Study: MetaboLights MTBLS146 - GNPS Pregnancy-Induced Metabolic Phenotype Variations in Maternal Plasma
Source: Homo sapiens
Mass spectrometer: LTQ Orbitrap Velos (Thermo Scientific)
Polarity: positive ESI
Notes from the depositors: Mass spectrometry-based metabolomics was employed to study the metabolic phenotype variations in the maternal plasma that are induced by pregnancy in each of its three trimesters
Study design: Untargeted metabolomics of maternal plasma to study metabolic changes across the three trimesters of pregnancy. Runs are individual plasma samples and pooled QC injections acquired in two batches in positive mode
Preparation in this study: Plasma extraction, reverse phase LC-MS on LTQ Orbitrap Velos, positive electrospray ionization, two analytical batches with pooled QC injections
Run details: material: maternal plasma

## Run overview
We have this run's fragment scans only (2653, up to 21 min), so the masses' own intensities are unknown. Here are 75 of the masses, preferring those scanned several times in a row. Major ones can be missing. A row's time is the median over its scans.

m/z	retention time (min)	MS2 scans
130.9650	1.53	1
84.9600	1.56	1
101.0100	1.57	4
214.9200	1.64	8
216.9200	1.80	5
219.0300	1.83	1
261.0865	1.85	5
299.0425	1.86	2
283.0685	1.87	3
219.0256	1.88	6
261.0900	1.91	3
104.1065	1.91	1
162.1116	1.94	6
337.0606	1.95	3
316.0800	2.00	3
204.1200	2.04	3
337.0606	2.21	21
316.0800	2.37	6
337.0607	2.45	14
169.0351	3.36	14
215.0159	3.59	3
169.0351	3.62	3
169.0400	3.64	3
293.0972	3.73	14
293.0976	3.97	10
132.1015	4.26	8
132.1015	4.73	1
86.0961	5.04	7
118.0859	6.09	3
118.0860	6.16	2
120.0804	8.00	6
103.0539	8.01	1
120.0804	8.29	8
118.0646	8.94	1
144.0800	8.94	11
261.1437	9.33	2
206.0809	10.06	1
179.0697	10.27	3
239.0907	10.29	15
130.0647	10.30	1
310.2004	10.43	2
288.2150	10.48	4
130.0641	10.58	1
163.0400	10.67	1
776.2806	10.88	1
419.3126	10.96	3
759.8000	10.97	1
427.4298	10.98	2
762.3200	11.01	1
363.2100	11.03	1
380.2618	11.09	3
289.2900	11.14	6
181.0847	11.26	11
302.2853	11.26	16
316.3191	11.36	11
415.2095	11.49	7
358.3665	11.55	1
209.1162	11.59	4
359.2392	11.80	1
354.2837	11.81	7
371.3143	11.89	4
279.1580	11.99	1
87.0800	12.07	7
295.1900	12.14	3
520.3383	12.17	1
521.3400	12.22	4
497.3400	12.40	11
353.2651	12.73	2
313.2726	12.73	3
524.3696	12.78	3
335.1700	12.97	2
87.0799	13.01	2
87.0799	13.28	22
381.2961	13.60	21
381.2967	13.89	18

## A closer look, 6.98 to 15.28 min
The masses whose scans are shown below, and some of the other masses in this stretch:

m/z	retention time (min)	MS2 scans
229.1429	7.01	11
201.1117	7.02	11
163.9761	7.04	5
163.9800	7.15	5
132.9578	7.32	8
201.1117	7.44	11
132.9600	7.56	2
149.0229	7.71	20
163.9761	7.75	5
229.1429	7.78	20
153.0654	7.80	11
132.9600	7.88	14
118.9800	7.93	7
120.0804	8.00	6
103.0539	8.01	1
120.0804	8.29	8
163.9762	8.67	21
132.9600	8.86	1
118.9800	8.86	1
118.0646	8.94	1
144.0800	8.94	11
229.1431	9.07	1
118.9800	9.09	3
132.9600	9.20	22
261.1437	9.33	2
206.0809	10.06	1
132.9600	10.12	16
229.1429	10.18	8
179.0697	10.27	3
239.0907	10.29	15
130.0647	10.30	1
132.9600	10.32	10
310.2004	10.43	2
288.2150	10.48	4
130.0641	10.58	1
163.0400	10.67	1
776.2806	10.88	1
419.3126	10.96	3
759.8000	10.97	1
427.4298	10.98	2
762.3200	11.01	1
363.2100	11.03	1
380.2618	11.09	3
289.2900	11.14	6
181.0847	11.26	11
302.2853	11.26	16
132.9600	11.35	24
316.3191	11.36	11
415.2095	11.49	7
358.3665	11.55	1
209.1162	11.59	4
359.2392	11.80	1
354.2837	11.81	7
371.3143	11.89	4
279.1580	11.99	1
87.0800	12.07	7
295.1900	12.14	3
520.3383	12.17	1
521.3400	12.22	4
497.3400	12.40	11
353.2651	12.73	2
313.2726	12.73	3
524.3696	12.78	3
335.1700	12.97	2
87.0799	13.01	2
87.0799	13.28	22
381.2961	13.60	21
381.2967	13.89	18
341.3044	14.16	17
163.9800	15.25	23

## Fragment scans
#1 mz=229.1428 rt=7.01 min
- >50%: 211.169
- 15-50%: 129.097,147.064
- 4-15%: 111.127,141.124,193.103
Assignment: Tentative composition C12H21O4+. A better scan would help confirm this. Much of the strong signal is not assigned to this ion.

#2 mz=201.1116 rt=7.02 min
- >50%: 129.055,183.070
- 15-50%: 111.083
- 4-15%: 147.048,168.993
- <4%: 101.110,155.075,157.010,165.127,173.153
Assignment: Tentative composition C10H17O4+. A better scan would help confirm this. Much of the strong signal is not assigned to this ion.

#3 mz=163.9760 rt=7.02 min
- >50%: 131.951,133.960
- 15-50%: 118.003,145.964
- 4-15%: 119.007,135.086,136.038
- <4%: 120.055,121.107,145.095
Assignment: Likely inorganic or metal-containing ion. A better scan would help confirm this. Confidence 0.66.

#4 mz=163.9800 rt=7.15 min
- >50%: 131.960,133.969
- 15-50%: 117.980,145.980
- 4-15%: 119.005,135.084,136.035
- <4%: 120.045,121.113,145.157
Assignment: Likely inorganic or metal-containing ion. A better scan would help confirm this. Confidence 0.78.

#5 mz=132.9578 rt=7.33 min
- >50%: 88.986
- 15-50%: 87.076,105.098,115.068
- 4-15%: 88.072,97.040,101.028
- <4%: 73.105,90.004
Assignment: Likely inorganic or metal-containing ion. A better scan would help confirm this. Confidence 0.65.

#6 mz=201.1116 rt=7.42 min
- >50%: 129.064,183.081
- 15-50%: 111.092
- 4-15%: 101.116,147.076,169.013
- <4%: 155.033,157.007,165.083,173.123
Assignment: Tentative composition C10H17O4+. A better scan would help confirm this. Much of the strong signal is not assigned to this ion.

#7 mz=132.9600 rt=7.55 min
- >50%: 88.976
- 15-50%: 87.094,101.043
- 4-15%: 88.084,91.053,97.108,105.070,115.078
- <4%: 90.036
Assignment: Likely inorganic or metal-containing ion. A better scan would help confirm this. Confidence 0.78.

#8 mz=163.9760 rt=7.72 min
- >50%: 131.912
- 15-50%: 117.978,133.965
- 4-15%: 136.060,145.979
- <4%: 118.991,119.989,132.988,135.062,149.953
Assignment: Likely inorganic or metal-containing ion. A better scan would help confirm this. Confidence 0.67.

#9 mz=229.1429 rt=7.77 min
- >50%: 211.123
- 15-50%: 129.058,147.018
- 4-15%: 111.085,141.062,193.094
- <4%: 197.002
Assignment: Tentative composition C12H21O4+. A better scan would help confirm this. Much of the strong signal is not assigned to this ion.

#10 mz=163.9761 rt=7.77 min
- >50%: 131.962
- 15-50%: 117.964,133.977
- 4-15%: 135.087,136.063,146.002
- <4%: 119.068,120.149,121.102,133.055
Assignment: Likely inorganic or metal-containing ion. A better scan would help confirm this. Confidence 0.75.

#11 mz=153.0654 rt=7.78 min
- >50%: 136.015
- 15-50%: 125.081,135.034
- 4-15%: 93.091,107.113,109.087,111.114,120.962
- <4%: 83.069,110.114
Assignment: Tentative composition C7H9N2O2+. A better scan would help confirm this. Much of the strong signal is not assigned to this ion.

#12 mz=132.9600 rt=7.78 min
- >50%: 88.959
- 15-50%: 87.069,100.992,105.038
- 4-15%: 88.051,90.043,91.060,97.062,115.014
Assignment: Likely inorganic or metal-containing ion. A better scan would help confirm this. Confidence 0.78.

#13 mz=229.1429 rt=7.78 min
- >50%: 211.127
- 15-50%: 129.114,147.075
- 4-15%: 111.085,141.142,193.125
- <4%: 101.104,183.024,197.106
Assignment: Tentative composition C12H21O4+. A better scan would help confirm this. Much of the strong signal is not assigned to this ion.

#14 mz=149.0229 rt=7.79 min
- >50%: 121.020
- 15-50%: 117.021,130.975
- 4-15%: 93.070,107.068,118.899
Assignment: Tentative composition C8H5O3+. A better scan would help confirm this. Much of the strong signal is not assigned to this ion.

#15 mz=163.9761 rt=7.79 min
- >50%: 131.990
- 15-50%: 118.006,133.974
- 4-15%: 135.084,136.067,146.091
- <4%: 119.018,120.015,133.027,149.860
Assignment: Likely inorganic or metal-containing ion. A better scan would help confirm this. Confidence 0.75.

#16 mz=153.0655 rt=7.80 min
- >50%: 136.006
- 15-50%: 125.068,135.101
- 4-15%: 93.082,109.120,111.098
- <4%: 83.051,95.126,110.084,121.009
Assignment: Composition C7H9N2O2+; not identified further. A better scan would help confirm this. Much of the strong signal is not assigned to this ion.

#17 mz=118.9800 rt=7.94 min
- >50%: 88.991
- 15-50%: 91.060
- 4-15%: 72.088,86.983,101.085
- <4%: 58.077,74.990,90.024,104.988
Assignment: Likely inorganic or metal-containing ion. A better scan would help confirm this. Confidence 0.78.

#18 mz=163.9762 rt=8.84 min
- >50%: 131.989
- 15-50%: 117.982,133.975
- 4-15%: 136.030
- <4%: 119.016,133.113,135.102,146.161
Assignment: Likely inorganic or metal-containing ion. A better scan would help confirm this. Confidence 0.76.

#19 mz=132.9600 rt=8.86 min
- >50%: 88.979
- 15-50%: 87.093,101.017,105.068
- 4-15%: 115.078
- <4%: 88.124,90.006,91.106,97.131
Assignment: Likely inorganic or metal-containing ion. A better scan would help confirm this. Confidence 0.78.

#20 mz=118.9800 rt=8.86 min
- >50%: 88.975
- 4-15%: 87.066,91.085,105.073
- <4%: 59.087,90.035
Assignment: Likely inorganic or metal-containing ion. A better scan would help confirm this. Confidence 0.78.

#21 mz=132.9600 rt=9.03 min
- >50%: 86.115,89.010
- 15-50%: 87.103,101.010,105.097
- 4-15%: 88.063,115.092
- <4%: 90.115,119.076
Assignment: Likely inorganic or metal-containing ion. A better scan would help confirm this. Confidence 0.78.

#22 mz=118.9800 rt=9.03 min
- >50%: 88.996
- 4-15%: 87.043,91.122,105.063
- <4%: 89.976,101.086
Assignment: Likely inorganic or metal-containing ion. A better scan would help confirm this. Confidence 0.78.

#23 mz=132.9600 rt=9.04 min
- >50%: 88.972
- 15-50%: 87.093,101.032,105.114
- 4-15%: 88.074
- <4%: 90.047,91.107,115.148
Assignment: Likely inorganic or metal-containing ion. A better scan would help confirm this. Confidence 0.78.

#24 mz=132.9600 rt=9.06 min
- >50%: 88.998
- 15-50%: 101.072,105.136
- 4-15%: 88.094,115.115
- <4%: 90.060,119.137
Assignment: Likely inorganic or metal-containing ion. A better scan would help confirm this. Confidence 0.78.

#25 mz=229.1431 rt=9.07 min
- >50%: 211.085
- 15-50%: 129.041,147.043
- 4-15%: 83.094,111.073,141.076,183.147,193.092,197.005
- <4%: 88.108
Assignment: Tentative composition C12H21O4+. A better scan would help confirm this. Much of the strong signal is not assigned to this ion.

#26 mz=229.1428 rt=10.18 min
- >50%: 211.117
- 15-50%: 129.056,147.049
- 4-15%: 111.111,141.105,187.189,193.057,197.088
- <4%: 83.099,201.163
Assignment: Tentative composition C12H21O4+. A better scan would help confirm this. Much of the strong signal is not assigned to this ion.

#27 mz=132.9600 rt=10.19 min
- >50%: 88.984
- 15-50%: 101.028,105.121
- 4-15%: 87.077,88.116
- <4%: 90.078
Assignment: Likely inorganic or metal-containing ion. A better scan would help confirm this. Confidence 0.78.

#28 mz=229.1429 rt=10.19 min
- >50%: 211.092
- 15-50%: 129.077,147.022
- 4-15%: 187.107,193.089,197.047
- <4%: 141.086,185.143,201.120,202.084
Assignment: Tentative composition C12H21O4+. A better scan would help confirm this. Much of the strong signal is not assigned to this ion.

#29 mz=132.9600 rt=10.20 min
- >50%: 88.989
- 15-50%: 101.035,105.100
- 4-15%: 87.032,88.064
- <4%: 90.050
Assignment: Likely inorganic or metal-containing ion. A better scan would help confirm this. Confidence 0.78.

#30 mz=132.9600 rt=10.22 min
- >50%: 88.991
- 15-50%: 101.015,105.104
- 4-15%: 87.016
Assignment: Likely inorganic or metal-containing ion. A better scan would help confirm this. Confidence 0.78.

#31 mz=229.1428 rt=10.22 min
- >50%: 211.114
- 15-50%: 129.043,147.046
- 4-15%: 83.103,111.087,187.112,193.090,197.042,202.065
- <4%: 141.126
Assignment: Tentative composition C12H21O4+. A better scan would help confirm this. Much of the strong signal is not assigned to this ion.

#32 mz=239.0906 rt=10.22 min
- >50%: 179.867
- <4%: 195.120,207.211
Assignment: Tentative composition C12H15O5+. A better scan would help confirm this. Much of the strong signal is not assigned to this ion.

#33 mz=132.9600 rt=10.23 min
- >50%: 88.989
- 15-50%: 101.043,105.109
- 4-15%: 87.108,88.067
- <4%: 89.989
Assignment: Likely inorganic or metal-containing ion. A better scan would help confirm this. Confidence 0.78.

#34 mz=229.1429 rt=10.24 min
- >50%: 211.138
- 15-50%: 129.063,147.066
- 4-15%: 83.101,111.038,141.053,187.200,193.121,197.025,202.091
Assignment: Tentative composition C12H21O4+. A better scan would help confirm this. Much of the strong signal is not assigned to this ion.

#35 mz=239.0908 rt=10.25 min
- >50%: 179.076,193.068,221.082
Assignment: Tentative composition C12H15O5+. A better scan would help confirm this. Much of the strong signal is not assigned to this ion.

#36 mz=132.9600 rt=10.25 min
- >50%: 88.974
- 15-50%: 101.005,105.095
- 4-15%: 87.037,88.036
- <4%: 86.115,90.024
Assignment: Likely inorganic or metal-containing ion. A better scan would help confirm this. Confidence 0.78.

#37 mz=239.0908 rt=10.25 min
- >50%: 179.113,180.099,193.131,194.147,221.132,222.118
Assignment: Tentative composition C12H15O5+. A better scan would help confirm this. Much of the strong signal is not assigned to this ion.

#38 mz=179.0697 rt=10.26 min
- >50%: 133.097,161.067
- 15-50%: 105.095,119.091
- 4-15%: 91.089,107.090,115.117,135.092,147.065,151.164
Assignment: Tentative composition C10H11O3+. A better scan would help confirm this. Much of the strong signal is not assigned to this ion.

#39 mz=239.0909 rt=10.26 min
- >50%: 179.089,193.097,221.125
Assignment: Tentative composition C12H15O5+. A better scan would help confirm this. Much of the strong signal is not assigned to this ion.

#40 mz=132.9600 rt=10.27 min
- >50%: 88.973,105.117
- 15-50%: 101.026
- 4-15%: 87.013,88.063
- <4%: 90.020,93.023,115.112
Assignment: Likely inorganic or metal-containing ion. A better scan would help confirm this. Confidence 0.78.

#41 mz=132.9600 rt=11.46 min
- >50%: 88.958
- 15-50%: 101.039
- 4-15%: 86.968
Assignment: Likely inorganic or metal-containing ion. A better scan would help confirm this. Confidence 0.78.

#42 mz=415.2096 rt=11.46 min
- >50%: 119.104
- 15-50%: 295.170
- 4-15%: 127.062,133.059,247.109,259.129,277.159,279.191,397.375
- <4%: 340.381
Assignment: Tentative composition C24H31O6+. A better scan would help confirm this. Much of the strong signal is not assigned to this ion.

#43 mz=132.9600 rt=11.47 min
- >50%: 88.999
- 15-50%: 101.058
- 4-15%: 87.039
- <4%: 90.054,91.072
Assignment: Likely inorganic or metal-containing ion. A better scan would help confirm this. Confidence 0.78.

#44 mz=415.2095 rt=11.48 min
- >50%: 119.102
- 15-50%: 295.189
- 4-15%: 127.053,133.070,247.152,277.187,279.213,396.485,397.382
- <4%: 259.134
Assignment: Tentative composition C24H31O6+. A better scan would help confirm this. Much of the strong signal is not assigned to this ion.

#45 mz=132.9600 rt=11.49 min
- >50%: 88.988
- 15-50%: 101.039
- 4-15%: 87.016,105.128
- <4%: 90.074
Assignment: Likely inorganic or metal-containing ion. A better scan would help confirm this. Confidence 0.78.

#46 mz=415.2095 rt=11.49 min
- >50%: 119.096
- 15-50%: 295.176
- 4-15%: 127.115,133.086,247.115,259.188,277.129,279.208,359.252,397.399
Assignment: Tentative composition C22H32NaO6+. A better scan would help confirm this. Much of the strong signal is not assigned to this ion.

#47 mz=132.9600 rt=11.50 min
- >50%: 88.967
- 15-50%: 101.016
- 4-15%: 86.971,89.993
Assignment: Likely inorganic or metal-containing ion. A better scan would help confirm this. Confidence 0.78.

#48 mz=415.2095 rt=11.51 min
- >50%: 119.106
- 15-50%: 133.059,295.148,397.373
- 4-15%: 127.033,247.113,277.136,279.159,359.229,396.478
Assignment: Tentative composition C24H31O6+. A better scan would help confirm this. Confidence 0.79.
Fragment ions:
295.148 C23H19+
279.159 C16H23O4+
119.106 C6H15O2+

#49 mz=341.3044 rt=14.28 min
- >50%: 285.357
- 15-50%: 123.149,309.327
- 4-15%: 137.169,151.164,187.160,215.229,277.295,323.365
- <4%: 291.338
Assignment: Tentative composition C21H41O3+. A better scan would help confirm this. Much of the strong signal is not assigned to this ion.

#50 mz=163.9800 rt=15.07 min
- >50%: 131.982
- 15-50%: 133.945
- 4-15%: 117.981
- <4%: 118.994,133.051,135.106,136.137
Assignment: Likely inorganic or metal-containing ion. Confidence 0.80.

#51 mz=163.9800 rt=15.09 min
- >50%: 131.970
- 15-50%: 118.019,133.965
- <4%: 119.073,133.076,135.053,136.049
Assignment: Likely inorganic or metal-containing ion. A better scan would help confirm this. Confidence 0.78.

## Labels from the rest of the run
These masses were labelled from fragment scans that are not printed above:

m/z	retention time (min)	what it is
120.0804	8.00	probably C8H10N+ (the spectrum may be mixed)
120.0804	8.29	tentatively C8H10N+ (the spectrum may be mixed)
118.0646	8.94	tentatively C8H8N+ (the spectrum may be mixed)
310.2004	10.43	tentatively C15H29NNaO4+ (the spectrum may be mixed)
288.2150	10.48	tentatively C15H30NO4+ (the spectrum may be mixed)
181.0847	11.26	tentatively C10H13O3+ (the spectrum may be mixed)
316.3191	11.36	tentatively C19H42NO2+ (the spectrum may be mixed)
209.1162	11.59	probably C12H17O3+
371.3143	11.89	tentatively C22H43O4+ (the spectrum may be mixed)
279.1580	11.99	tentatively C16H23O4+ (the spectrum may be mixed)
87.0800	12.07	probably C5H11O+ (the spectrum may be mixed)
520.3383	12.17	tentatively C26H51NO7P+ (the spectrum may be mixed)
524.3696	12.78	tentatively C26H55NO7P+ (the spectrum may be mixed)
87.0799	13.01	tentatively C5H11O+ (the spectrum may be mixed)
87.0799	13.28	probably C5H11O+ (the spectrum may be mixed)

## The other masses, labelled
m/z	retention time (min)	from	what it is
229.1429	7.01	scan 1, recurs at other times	tentatively C12H21O4+ (the spectrum may be mixed) (perhaps background, or a peak's tail)
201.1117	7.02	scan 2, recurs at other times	tentatively C10H17O4+ (the spectrum may be mixed) (perhaps background, or a peak's tail)
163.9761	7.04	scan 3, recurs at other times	probably an inorganic or metal-containing ion (perhaps background, or a peak's tail)
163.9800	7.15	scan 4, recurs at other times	probably an inorganic or metal-containing ion (perhaps background, or a peak's tail)
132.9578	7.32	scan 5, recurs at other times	probably an inorganic or metal-containing ion (perhaps background, or a peak's tail)
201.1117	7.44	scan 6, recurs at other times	tentatively C10H17O4+ (the spectrum may be mixed) (perhaps background, or a peak's tail)
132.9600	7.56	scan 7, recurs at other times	probably an inorganic or metal-containing ion (perhaps background, or a peak's tail)
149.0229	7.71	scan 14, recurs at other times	tentatively C8H5O3+ (the spectrum may be mixed) (perhaps background, or a peak's tail)
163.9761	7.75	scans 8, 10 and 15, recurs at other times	probably an inorganic or metal-containing ion (perhaps background, or a peak's tail)
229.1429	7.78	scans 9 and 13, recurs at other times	tentatively C12H21O4+ (the spectrum may be mixed) (perhaps background, or a peak's tail)
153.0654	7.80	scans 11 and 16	tentatively C7H9N2O2+ (the spectrum may be mixed)
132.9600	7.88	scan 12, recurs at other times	probably an inorganic or metal-containing ion (perhaps background, or a peak's tail)
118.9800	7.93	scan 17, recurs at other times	probably an inorganic or metal-containing ion (perhaps background, or a peak's tail)
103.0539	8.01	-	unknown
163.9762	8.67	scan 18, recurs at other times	probably an inorganic or metal-containing ion (perhaps background, or a peak's tail)
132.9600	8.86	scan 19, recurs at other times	probably an inorganic or metal-containing ion (perhaps background, or a peak's tail)
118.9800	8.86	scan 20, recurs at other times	probably an inorganic or metal-containing ion (perhaps background, or a peak's tail)
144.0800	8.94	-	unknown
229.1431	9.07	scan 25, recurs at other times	tentatively C12H21O4+ (the spectrum may be mixed) (perhaps background, or a peak's tail)
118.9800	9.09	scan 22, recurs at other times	probably an inorganic or metal-containing ion (perhaps background, or a peak's tail)
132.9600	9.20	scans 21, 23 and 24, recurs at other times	probably an inorganic or metal-containing ion (perhaps background, or a peak's tail)
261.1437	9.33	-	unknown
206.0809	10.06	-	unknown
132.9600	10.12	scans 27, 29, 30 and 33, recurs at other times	probably an inorganic or metal-containing ion (perhaps background, or a peak's tail)
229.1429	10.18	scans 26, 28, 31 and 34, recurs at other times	tentatively C12H21O4+ (the spectrum may be mixed) (perhaps background, or a peak's tail)
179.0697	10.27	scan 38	tentatively C10H11O3+ (the spectrum may be mixed)
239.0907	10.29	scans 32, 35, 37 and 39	tentatively C12H15O5+ (the spectrum may be mixed)
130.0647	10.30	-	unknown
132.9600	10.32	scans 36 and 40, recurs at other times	probably an inorganic or metal-containing ion (perhaps background, or a peak's tail)
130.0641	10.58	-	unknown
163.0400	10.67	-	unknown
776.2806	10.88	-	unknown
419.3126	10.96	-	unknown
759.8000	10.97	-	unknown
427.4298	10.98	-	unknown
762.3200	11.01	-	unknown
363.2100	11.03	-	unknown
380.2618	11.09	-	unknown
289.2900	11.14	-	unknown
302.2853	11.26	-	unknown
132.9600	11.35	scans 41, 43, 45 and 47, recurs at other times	probably an inorganic or metal-containing ion (perhaps background, or a peak's tail)
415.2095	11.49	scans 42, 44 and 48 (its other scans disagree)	tentatively C24H31O6+ (the spectrum may be mixed)
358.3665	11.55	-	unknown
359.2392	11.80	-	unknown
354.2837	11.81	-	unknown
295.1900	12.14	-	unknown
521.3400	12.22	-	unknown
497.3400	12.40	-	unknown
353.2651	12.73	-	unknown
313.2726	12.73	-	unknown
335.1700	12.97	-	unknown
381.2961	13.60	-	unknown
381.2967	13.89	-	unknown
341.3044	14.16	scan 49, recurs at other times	tentatively C21H41O3+ (the spectrum may be mixed) (perhaps background, or a peak's tail)
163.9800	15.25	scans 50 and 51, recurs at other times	probably an inorganic or metal-containing ion (perhaps background, or a peak's tail)